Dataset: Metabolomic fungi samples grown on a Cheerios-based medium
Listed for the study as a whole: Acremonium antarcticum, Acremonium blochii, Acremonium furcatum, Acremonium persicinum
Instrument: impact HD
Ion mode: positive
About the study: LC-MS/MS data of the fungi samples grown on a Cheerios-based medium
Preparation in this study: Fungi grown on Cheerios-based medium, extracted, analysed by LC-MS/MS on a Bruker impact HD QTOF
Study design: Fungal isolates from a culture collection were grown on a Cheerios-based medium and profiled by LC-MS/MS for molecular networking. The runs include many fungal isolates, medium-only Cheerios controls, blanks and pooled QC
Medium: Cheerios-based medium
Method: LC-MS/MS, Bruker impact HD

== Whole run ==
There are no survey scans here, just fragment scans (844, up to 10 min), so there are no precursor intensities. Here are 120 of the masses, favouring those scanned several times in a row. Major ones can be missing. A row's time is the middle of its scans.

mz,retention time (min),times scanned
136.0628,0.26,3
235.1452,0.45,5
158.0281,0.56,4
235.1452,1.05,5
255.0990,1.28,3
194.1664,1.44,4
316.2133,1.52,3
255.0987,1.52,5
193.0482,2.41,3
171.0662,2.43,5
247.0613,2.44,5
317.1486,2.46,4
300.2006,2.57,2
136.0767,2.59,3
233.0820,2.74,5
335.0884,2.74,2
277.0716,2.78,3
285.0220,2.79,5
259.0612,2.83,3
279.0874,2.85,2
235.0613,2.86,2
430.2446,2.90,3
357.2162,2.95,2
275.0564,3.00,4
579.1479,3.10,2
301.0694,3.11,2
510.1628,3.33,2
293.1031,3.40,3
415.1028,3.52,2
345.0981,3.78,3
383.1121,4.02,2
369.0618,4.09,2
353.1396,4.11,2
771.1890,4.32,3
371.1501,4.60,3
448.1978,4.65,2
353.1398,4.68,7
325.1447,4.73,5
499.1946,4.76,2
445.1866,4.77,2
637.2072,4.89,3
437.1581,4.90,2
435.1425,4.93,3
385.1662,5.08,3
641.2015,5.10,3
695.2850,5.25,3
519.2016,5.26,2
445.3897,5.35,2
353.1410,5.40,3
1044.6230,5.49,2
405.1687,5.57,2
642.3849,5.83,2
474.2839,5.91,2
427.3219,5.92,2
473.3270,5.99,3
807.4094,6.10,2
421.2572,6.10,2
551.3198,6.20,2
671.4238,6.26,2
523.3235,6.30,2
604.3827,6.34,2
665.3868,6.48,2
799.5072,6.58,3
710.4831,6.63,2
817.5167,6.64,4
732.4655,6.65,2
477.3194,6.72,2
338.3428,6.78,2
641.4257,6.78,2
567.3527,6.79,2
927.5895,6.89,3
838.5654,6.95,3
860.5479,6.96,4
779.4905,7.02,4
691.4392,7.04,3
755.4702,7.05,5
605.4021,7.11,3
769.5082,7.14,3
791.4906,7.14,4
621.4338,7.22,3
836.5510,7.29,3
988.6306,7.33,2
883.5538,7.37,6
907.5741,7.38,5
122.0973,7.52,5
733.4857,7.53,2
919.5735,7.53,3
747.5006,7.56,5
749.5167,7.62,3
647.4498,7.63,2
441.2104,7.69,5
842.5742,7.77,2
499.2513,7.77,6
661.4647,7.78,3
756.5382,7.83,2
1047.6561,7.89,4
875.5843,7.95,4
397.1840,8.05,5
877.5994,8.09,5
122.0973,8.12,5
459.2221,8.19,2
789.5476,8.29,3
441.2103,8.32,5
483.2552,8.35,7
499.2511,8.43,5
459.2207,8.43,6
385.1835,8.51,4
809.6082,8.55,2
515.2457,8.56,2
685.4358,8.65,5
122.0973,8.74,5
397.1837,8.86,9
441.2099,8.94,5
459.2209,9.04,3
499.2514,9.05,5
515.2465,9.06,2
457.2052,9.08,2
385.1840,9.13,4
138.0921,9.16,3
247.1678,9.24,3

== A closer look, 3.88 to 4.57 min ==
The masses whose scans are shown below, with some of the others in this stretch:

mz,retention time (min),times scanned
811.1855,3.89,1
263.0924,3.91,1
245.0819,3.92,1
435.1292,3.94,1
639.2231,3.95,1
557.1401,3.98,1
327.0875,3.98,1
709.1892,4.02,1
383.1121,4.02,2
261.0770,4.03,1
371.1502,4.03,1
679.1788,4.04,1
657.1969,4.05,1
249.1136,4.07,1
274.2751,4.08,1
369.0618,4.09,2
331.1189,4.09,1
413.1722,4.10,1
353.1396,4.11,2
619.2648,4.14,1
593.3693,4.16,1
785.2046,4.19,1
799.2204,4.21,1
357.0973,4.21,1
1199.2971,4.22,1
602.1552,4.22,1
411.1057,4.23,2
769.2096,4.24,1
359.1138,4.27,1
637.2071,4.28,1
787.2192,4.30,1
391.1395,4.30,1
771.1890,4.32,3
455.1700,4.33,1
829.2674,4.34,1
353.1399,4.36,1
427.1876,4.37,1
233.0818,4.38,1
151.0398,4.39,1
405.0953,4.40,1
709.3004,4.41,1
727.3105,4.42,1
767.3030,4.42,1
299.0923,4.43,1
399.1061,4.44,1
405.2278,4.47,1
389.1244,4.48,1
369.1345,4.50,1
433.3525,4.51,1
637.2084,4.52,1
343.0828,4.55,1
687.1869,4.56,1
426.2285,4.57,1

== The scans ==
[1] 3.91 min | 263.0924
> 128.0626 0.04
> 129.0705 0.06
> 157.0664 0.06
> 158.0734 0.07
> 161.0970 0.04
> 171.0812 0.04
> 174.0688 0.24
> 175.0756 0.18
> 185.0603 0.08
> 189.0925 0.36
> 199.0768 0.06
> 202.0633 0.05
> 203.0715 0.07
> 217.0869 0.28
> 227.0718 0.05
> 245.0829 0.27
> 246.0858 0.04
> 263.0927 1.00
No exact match. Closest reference: Altenuene, COc1cc(O)c2c(c1)C1=CC(O)C(O)CC1(C)OC2=O ([M+H-H2O]+ 275.0914), shifted by -12.0000 (-C). Ion formula C14H15O5+. The formula is firmer than the structure.
Peaks:
263.0927 = C14H15O5+ (precursor)
245.0829 = C14H13O4+ loss of H2O
227.0718 = C14H11O3+ loss of 2 H2O
217.0869 = C13H13O3+ loss of CH2O2
203.0715 = C12H11O3+ loss of C2H4O2
199.0768 = C13H11O2+ loss of CH2O2 + H2O
189.0925 = C12H13O2+ loss of C2H2O3
185.0603 = C12H9O2+ loss of C2H6O3
175.0756 = C11H11O2+ loss of C3H4O3
171.0812 = C12H11O+ loss of C2H4O4
157.0664 = C11H9O+
129.0705 = C10H9+

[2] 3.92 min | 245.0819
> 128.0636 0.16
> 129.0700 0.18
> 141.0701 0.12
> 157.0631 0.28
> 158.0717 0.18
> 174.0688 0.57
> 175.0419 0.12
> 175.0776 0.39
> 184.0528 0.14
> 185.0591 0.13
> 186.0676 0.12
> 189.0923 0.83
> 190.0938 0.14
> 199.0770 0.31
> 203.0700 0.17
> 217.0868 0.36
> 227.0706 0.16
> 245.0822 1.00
Ion formula C14H13O4+; adduct and structure open. Confidence 0.99.
Peaks:
245.0822 = C14H13O4+ (precursor)
227.0706 = C14H11O3+ loss of H2O
217.0868 = C13H13O3+ loss of CO
203.0700 = C12H11O3+ loss of C2H2O
199.0770 = C13H11O2+ loss of CH2O2
189.0923 = C12H13O2+ loss of C2O2
185.0591 = C12H9O2+ loss of C2H4O2
175.0776 = C11H11O2+ loss of C3H2O2
175.0419 = C10H7O3+ loss of C4H6O
141.0701 = C11H9+
129.0700 = C10H9+

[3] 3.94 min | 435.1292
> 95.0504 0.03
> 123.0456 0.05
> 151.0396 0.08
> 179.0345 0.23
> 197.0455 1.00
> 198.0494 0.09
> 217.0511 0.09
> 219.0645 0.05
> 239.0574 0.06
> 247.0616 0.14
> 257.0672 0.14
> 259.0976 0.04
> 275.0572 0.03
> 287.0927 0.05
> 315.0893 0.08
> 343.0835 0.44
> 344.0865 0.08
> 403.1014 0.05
Tentative composition C21H23O10+. Confidence 0.59.
Peaks:
403.1014 = C20H19O9+ loss of CH4O
343.0835 = C18H15O7+ loss of C3H8O3
315.0893 = C17H15O6+
287.0927 = C16H15O5+
257.0672 = C11H13O7+
247.0616 = C13H11O5+
239.0574 = C11H11O6+
219.0645 = C12H11O4+
217.0511 = C12H9O4+
197.0455 = C9H9O5+
179.0345 = C9H7O4+
151.0396 = C8H7O3+

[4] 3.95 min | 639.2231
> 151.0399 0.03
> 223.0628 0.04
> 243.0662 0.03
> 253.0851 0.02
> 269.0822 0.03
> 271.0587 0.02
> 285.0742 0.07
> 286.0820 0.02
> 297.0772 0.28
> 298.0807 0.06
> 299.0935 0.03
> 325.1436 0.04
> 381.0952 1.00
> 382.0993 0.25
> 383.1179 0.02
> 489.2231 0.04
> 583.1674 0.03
Candidate ion formulas, none certain: C37H35O10+ 0.16.

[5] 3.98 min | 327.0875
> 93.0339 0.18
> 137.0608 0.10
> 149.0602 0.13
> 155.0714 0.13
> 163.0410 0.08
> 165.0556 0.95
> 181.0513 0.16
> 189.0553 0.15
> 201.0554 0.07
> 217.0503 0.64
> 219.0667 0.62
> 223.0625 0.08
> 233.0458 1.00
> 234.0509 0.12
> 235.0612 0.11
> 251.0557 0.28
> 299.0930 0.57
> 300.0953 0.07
Tentative composition C18H15O6+. This ion alone may not settle the call. Confidence 0.62.
Peaks:
299.0930 = C17H15O5+ loss of CO
251.0557 = C12H11O6+ loss of C6H4
235.0612 = C12H11O5+ loss of C6H4O
233.0458 = C12H9O5+ loss of C6H6O
223.0625 = C11H11O5+
219.0667 = C12H11O4+
217.0503 = C12H9O4+
201.0554 = C12H9O3+
189.0553 = C11H9O3+
181.0513 = C9H9O4+
165.0556 = C9H9O3+
163.0410 = C9H7O3+
149.0602 = C9H9O2+
137.0608 = C8H9O2+
93.0339 = C6H5O+

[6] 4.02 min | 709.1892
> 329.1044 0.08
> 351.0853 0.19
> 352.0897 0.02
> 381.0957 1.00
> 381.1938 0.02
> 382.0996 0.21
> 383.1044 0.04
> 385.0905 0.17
Candidate ion formulas, none certain: C28H37O21+ 0.12.

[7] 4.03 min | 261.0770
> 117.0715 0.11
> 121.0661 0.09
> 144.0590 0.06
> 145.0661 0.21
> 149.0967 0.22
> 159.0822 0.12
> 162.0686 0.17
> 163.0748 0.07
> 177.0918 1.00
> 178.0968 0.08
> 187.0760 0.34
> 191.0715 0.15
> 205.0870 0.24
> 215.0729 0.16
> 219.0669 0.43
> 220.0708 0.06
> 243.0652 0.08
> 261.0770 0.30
Ion formula C14H13O5+; adduct and structure open. Confidence 1.00.
Peaks:
261.0770 = C14H13O5+ (precursor)
243.0652 = C14H11O4+ loss of H2O
219.0669 = C12H11O4+ loss of C2H2O
215.0729 = C13H11O3+ loss of CH2O2
205.0870 = C12H13O3+ loss of C2O2
191.0715 = C11H11O3+ loss of C3H2O2
187.0760 = C12H11O2+ loss of C2H2O3
177.0918 = C11H13O2+ loss of C3O3
159.0822 = C11H11O+
145.0661 = C10H9O+
121.0661 = C8H9O+
117.0715 = C9H9+

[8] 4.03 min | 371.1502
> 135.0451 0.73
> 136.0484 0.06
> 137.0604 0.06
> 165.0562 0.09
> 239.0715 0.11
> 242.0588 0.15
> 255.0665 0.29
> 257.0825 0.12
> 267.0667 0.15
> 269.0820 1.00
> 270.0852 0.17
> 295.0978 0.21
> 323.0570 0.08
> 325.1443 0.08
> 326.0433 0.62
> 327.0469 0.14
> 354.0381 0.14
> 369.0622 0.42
Ion C21H23O6+, likely [M+H]+ of C21H22O6; structure open. Confidence 0.88.
Peaks:
325.1443 = C20H21O4+ loss of CH2O2
295.0978 = C18H15O4+ loss of C3H8O2
269.0820 = C16H13O4+
267.0667 = C16H11O4+
257.0825 = C15H13O4+
255.0665 = C15H11O4+
239.0715 = C15H11O3+
165.0562 = C9H9O3+
137.0604 = C8H9O2+
135.0451 = C8H7O2+

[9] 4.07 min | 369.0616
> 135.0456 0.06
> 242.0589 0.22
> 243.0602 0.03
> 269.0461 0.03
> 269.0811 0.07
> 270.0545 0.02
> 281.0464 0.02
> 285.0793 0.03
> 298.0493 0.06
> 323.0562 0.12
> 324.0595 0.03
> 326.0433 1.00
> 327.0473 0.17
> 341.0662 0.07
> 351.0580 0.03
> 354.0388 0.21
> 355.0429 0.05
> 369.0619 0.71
Ion C19H13O8+, likely [M+H]+ of C19H12O8; structure open. Confidence 0.91.
Possible structures for C19H12O8 [M+H]+ (probability):
Norbikaverin, COc1cc(C)c2c(=O)c3c(O)c4c(c(O)c3oc2c1)C(=O)C(O)=CC4=O, p=0.43
none of these, p=0.57
Peaks:
369.0619 = C19H13O8+ (precursor)
341.0662 = C18H13O7+ loss of CO
323.0562 = C18H11O6+ loss of CH2O2
269.0811 = C16H13O4+ loss of C3O4
135.0456 = C8H7O2+

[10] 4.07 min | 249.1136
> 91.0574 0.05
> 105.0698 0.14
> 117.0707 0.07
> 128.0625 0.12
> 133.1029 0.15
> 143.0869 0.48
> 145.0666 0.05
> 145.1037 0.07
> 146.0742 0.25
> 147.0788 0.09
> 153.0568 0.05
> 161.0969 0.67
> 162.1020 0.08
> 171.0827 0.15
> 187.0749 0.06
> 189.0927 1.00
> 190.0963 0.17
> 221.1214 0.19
Ion formula C14H17O4+; adduct and structure open. Confidence 0.99.
Peaks:
221.1214 = C13H17O3+ loss of CO
189.0927 = C12H13O2+ loss of C2H4O2
187.0749 = C12H11O2+ loss of C2H6O2
171.0827 = C12H11O+ loss of C2H6O3
161.0969 = C11H13O+ loss of C3H4O3
153.0568 = C8H9O3+ loss of C6H8O
145.1037 = C11H13+
145.0666 = C10H9O+
143.0869 = C11H11+
133.1029 = C10H13+
117.0707 = C9H9+
105.0698 = C8H9+

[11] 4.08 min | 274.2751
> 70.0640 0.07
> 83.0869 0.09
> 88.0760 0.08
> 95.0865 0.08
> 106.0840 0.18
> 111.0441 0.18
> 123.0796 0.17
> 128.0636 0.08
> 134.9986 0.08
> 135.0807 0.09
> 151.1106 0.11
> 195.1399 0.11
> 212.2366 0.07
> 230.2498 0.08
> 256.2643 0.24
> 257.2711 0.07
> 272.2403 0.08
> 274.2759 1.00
Tentative composition C16H36NO2+.

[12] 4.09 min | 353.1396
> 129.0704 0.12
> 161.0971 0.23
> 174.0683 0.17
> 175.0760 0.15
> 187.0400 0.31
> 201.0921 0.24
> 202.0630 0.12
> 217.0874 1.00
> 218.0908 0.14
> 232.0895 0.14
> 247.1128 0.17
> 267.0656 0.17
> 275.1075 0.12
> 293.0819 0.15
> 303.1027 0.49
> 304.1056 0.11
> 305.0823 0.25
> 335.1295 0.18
Ion formula C21H21O5+; adduct and structure open. Confidence 1.00.
Peaks:
335.1295 = C21H19O4+ loss of H2O
305.0823 = C19H13O4+
303.1027 = C20H15O3+
293.0819 = C18H13O4+ loss of C3H8O
275.1075 = C19H15O2+ loss of C2H6O3
267.0656 = C16H11O4+ loss of C5H10O
247.1128 = C18H15O+
217.0874 = C13H13O3+
201.0921 = C13H13O2+
187.0400 = C11H7O3+
175.0760 = C11H11O2+
161.0971 = C11H13O+
129.0704 = C10H9+

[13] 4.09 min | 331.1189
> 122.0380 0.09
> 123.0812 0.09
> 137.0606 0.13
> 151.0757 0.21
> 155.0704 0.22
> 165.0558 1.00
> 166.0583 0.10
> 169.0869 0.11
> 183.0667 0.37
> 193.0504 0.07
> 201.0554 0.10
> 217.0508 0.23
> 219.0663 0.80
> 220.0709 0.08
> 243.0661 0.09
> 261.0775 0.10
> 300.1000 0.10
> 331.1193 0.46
Ion C18H19O6+, likely [M+H]+ of C18H18O6; structure open. Confidence 0.91.
Possible structures for C18H18O6 [M+H]+ (probability):
Dihydrovermistatin, CCCc1cc(=O)c(C2OC(=O)c3cc(OC)cc(OC)c32)co1, p=0.35
CCCc1cc(=O)c(C2OC(=O)c3c(OC)ccc(OC)c32)co1, p=0.05
CC1(C)C(=O)C(=O)CC(=CC=C2CC(=O)C(=O)C(C)(C)C2=O)C1=O, p=0.04
none of these, p=0.56
Peaks:
331.1193 = C18H19O6+ (precursor)
261.0775 = C14H13O5+ loss of C4H6O
243.0661 = C14H11O4+ loss of C4H8O2
219.0663 = C12H11O4+
217.0508 = C12H9O4+
201.0554 = C12H9O3+
193.0504 = C10H9O4+
183.0667 = C9H11O4+
169.0869 = C9H13O3+
165.0558 = C9H9O3+
155.0704 = C8H11O3+
151.0757 = C9H11O2+
137.0606 = C8H9O2+
123.0812 = C8H11O+

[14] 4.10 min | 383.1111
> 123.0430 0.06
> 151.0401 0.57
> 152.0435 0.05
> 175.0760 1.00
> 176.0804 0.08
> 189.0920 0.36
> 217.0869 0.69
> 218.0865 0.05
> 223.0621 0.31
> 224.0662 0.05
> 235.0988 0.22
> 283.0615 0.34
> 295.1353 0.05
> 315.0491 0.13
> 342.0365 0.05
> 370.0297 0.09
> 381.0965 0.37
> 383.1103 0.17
Losses from the precursor: C5H8 to 315.0491. Candidate ion formulas, none certain: C19H20NaO7+ 0.44.

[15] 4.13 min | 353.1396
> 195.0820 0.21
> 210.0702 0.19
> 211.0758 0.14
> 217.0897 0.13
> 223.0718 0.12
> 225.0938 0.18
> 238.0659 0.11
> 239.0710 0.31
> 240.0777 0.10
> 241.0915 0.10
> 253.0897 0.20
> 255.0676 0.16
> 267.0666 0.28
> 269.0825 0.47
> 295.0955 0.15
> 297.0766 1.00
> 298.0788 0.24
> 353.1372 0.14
Ion formula C21H21O5+; adduct and structure open. Confidence 0.93.
Peaks:
353.1372 = C21H21O5+ (precursor)
297.0766 = C17H13O5+ loss of C4H8
295.0955 = C18H15O4+ loss of C3H6O
269.0825 = C16H13O4+ loss of C5H8O
267.0666 = C16H11O4+ loss of C5H10O
255.0676 = C15H11O4+ loss of C6H10O
253.0897 = C16H13O3+
239.0710 = C15H11O3+
225.0938 = C15H13O2+
217.0897 = C13H13O3+
211.0758 = C14H11O2+
195.0820 = C14H11O+

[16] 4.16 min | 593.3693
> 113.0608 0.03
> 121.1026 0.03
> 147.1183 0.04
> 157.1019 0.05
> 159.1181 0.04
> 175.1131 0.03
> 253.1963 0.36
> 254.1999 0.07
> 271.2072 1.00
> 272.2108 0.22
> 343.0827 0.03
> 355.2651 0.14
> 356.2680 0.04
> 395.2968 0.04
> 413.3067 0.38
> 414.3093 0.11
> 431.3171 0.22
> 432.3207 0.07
Tentatively CC1C2C(CC3C4CC=C5CC(O)CCC5(C)C4CCC32C)OC12CCC(C)(COC1OC(CO)C(O)C(O)C1O)O2 or a related isomer (C33H52O9, [M+H]+). Confidence 0.50. Class: Steroids and steroid derivatives.
Peaks:
431.3171 = C27H43O4+
413.3067 = C27H41O3+
355.2651 = C24H35O2+
271.2072 = C19H27O+
253.1963 = C19H25+
157.1019 = C12H13+

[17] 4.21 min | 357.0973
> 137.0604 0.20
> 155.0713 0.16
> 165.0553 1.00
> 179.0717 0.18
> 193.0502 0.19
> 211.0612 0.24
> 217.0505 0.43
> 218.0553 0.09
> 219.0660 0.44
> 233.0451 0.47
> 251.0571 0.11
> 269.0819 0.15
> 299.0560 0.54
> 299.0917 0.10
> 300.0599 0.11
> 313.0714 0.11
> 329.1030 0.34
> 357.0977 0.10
Ion C19H17O7+, likely [M+H]+ of C19H16O7; structure open. Confidence 0.80.
Peaks:
357.0977 = C19H17O7+ (precursor)
329.1030 = C18H17O6+ loss of CO
313.0714 = C17H13O6+ loss of C2H4O
299.0917 = C17H15O5+ loss of C2H2O2
299.0560 = C16H11O6+ loss of C3H6O
269.0819 = C16H13O4+ loss of C3H4O3
251.0571 = C12H11O6+
233.0451 = C12H9O5+
219.0660 = C12H11O4+
217.0505 = C12H9O4+
211.0612 = C10H11O5+
193.0502 = C10H9O4+
179.0717 = C10H11O3+
165.0553 = C9H9O3+
155.0713 = C8H11O3+
137.0604 = C8H9O2+

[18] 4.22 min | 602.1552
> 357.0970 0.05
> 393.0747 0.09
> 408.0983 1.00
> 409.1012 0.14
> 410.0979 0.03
Candidate ion formulas, none certain: C28H28NO14+ 0.18.

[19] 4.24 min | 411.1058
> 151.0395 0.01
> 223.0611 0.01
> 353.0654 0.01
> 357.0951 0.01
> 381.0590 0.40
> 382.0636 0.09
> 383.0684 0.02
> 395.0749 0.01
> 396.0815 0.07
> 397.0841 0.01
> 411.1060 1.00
Ion formula C20H20NaO8+; adduct and structure open. Confidence 0.99. Class: Flavonoids.
Peaks:
411.1060 = C20H20NaO8+ (precursor)
381.0590 = C18H14NaO8+ loss of C2H6

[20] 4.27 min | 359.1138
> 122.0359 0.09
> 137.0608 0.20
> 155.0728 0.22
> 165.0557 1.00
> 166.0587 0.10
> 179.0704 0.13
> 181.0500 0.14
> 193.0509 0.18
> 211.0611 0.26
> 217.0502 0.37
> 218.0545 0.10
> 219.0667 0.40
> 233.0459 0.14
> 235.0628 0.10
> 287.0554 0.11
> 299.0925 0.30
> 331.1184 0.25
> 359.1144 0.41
Ion C19H19O7+, likely [M+H]+ of C19H18O7; structure open. Confidence 0.81.
Possible structures for C19H18O7 [M+H]+ (probability):
Methoxyvermistatin, CC=Cc1occ(C2OC(=O)c3cc(OC)cc(OC)c32)c(=O)c1OC, p=0.28
none of these, p=0.72
Peaks:
359.1144 = C19H19O7+ (precursor)
331.1184 = C18H19O6+ loss of CO
299.0925 = C17H15O5+ loss of C2H4O2
287.0554 = C15H11O6+ loss of C4H8O
235.0628 = C12H11O5+
233.0459 = C12H9O5+
219.0667 = C12H11O4+
217.0502 = C12H9O4+
211.0611 = C10H11O5+
193.0509 = C10H9O4+
181.0500 = C9H9O4+
179.0704 = C10H11O3+
165.0557 = C9H9O3+
155.0728 = C8H11O3+
137.0608 = C8H9O2+

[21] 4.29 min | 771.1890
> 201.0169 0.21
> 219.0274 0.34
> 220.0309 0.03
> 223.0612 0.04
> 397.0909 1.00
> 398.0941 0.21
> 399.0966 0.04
Ion formula C38H36NaO16+; adduct and structure open. Confidence 0.97.
Peaks:
219.0274 = C9H8NaO5+
201.0169 = C9H6NaO4+

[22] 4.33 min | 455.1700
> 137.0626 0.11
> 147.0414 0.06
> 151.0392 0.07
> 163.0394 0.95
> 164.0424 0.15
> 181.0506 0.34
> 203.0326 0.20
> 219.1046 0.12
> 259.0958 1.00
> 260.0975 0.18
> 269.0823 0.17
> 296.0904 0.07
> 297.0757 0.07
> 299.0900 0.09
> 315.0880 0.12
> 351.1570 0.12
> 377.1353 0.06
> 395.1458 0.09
Unassigned.

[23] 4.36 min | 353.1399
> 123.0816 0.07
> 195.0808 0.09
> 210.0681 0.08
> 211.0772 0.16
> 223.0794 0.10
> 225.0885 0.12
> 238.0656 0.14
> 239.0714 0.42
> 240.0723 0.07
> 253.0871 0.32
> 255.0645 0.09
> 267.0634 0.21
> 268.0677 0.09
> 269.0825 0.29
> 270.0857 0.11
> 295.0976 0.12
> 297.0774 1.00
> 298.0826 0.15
Ion formula C21H21O5+; adduct and structure open. Confidence 0.93.
Peaks:
297.0774 = C17H13O5+ loss of C4H8
295.0976 = C18H15O4+ loss of C3H6O
269.0825 = C16H13O4+ loss of C5H8O
255.0645 = C15H11O4+ loss of C6H10O
253.0871 = C16H13O3+
239.0714 = C15H11O3+
223.0794 = C15H11O2+
211.0772 = C14H11O2+
195.0808 = C14H11O+
123.0816 = C8H11O+

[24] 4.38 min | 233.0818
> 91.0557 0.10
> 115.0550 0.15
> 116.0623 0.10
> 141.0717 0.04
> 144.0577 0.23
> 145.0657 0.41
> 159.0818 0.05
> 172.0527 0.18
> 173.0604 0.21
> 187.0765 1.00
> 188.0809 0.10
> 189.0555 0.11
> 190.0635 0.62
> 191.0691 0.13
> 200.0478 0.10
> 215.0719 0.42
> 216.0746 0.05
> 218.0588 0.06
Ion formula C13H13O4+; adduct and structure open. Confidence 1.00.
Peaks:
215.0719 = C13H11O3+ loss of H2O
189.0555 = C11H9O3+ loss of C2H4O
187.0765 = C12H11O2+ loss of CH2O2
173.0604 = C11H9O2+ loss of C2H4O2
159.0818 = C11H11O+ loss of C2H2O3
145.0657 = C10H9O+ loss of C3H4O3
141.0717 = C11H9+ loss of C2H4O4
115.0550 = C9H7+
91.0557 = C7H7+

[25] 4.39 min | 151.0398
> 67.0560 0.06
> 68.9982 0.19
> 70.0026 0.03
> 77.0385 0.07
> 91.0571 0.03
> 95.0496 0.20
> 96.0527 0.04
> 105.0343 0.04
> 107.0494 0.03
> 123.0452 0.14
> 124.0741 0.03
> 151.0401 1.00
Tentative composition C8H7O3+. Confidence 0.53.
Peaks:
151.0401 = C8H7O3+ (precursor)
107.0494 = C7H7O+ loss of CO2
105.0343 = C7H5O+ loss of CH2O2
95.0496 = C6H7O+ loss of C2O2
77.0385 = C6H5+ loss of C2H2O3
68.9982 = C3HO2+ loss of C5H6O
67.0560 = C5H7+ loss of C3O3

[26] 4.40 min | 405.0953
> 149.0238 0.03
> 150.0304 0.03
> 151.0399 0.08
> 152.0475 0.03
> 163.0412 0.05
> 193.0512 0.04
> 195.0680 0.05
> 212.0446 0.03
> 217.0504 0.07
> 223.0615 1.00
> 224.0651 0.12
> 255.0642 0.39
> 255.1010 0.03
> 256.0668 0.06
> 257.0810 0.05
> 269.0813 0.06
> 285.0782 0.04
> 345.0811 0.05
Tentative composition C21H18NaO7+. This ion alone may not settle the call. Confidence 0.65.
Peaks:
345.0811 = C21H13O5+
195.0680 = C10H11O4+
163.0412 = C9H7O3+
151.0399 = C8H7O3+

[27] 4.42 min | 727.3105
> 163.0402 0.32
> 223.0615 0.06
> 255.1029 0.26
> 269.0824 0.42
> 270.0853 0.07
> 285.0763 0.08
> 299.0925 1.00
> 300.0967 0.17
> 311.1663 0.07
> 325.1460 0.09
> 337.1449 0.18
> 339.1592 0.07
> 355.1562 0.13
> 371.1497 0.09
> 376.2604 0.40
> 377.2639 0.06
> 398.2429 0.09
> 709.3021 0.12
Losses from the precursor: H2O to 709.3021. Candidate ion formulas, none certain: C37H47N2O13+ 0.15.

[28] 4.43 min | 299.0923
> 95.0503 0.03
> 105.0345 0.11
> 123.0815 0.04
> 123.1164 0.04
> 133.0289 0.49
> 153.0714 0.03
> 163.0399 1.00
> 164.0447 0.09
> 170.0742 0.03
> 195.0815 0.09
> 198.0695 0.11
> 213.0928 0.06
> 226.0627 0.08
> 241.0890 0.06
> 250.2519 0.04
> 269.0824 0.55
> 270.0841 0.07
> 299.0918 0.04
Ion C17H15O5+, likely [M+H]+ of C17H14O5; structure open. Confidence 0.82.
Peaks:
299.0918 = C17H15O5+ (precursor)
269.0824 = C16H13O4+ loss of CH2O
241.0890 = C15H13O3+ loss of C2H2O2
213.0928 = C14H13O2+ loss of C3H2O3
195.0815 = C14H11O+
163.0399 = C9H7O3+
133.0289 = C8H5O2+
105.0345 = C7H5O+

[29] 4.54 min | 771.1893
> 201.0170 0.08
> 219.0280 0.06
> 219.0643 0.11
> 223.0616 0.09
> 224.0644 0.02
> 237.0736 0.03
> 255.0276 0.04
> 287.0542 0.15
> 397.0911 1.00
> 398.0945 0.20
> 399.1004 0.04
Ion formula C38H36NaO16+; adduct and structure open. Confidence 0.97.
Peaks:
201.0170 = C9H6NaO4+

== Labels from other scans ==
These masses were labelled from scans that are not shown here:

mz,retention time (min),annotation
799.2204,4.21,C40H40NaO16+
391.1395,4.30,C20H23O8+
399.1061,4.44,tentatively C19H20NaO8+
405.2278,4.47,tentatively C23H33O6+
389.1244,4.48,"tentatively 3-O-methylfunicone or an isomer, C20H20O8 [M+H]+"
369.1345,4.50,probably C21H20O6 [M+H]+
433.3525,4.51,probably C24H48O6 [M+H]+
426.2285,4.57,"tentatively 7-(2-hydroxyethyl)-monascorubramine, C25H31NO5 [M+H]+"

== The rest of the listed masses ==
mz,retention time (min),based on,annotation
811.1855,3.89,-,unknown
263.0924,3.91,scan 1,C14H15O5+
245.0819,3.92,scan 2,C14H13O4+
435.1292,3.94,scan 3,tentatively C21H23O10+
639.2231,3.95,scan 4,unknown
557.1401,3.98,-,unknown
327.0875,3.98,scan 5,tentatively C18H15O6+
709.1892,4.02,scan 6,unknown
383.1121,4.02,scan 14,unknown
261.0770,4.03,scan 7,C14H13O5+
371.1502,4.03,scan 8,probably C21H22O6 [M+H]+
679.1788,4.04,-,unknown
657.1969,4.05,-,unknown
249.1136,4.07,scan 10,C14H17O4+
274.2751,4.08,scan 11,tentatively C16H36NO2+
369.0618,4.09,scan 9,probably C19H12O8 [M+H]+
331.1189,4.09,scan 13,probably C18H18O6 [M+H]+
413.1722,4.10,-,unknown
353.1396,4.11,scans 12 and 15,C21H21O5+
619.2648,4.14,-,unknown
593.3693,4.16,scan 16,"tentatively CC1C2C(CC3C4CC=C5CC(O)CCC5(C)C4CCC32C)OC12CCC(C)(COC1OC(CO)C(O)C(O)C1O)O2 or an isomer, C33H52O9 [M+H]+"
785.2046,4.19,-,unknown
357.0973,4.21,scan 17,probably C19H16O7 [M+H]+
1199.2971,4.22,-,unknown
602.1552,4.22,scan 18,unknown
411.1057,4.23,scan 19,C20H20NaO8+
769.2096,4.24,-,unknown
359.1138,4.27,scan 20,probably C19H18O7 [M+H]+
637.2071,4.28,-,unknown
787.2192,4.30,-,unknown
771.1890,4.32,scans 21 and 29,C38H36NaO16+
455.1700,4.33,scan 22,unknown
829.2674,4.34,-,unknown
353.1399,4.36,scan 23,C21H21O5+
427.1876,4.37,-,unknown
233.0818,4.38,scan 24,C13H13O4+
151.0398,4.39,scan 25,tentatively C8H7O3+
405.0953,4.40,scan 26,tentatively C21H18NaO7+
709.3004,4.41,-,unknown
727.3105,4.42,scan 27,unknown
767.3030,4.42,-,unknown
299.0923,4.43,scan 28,probably C17H14O5 [M+H]+
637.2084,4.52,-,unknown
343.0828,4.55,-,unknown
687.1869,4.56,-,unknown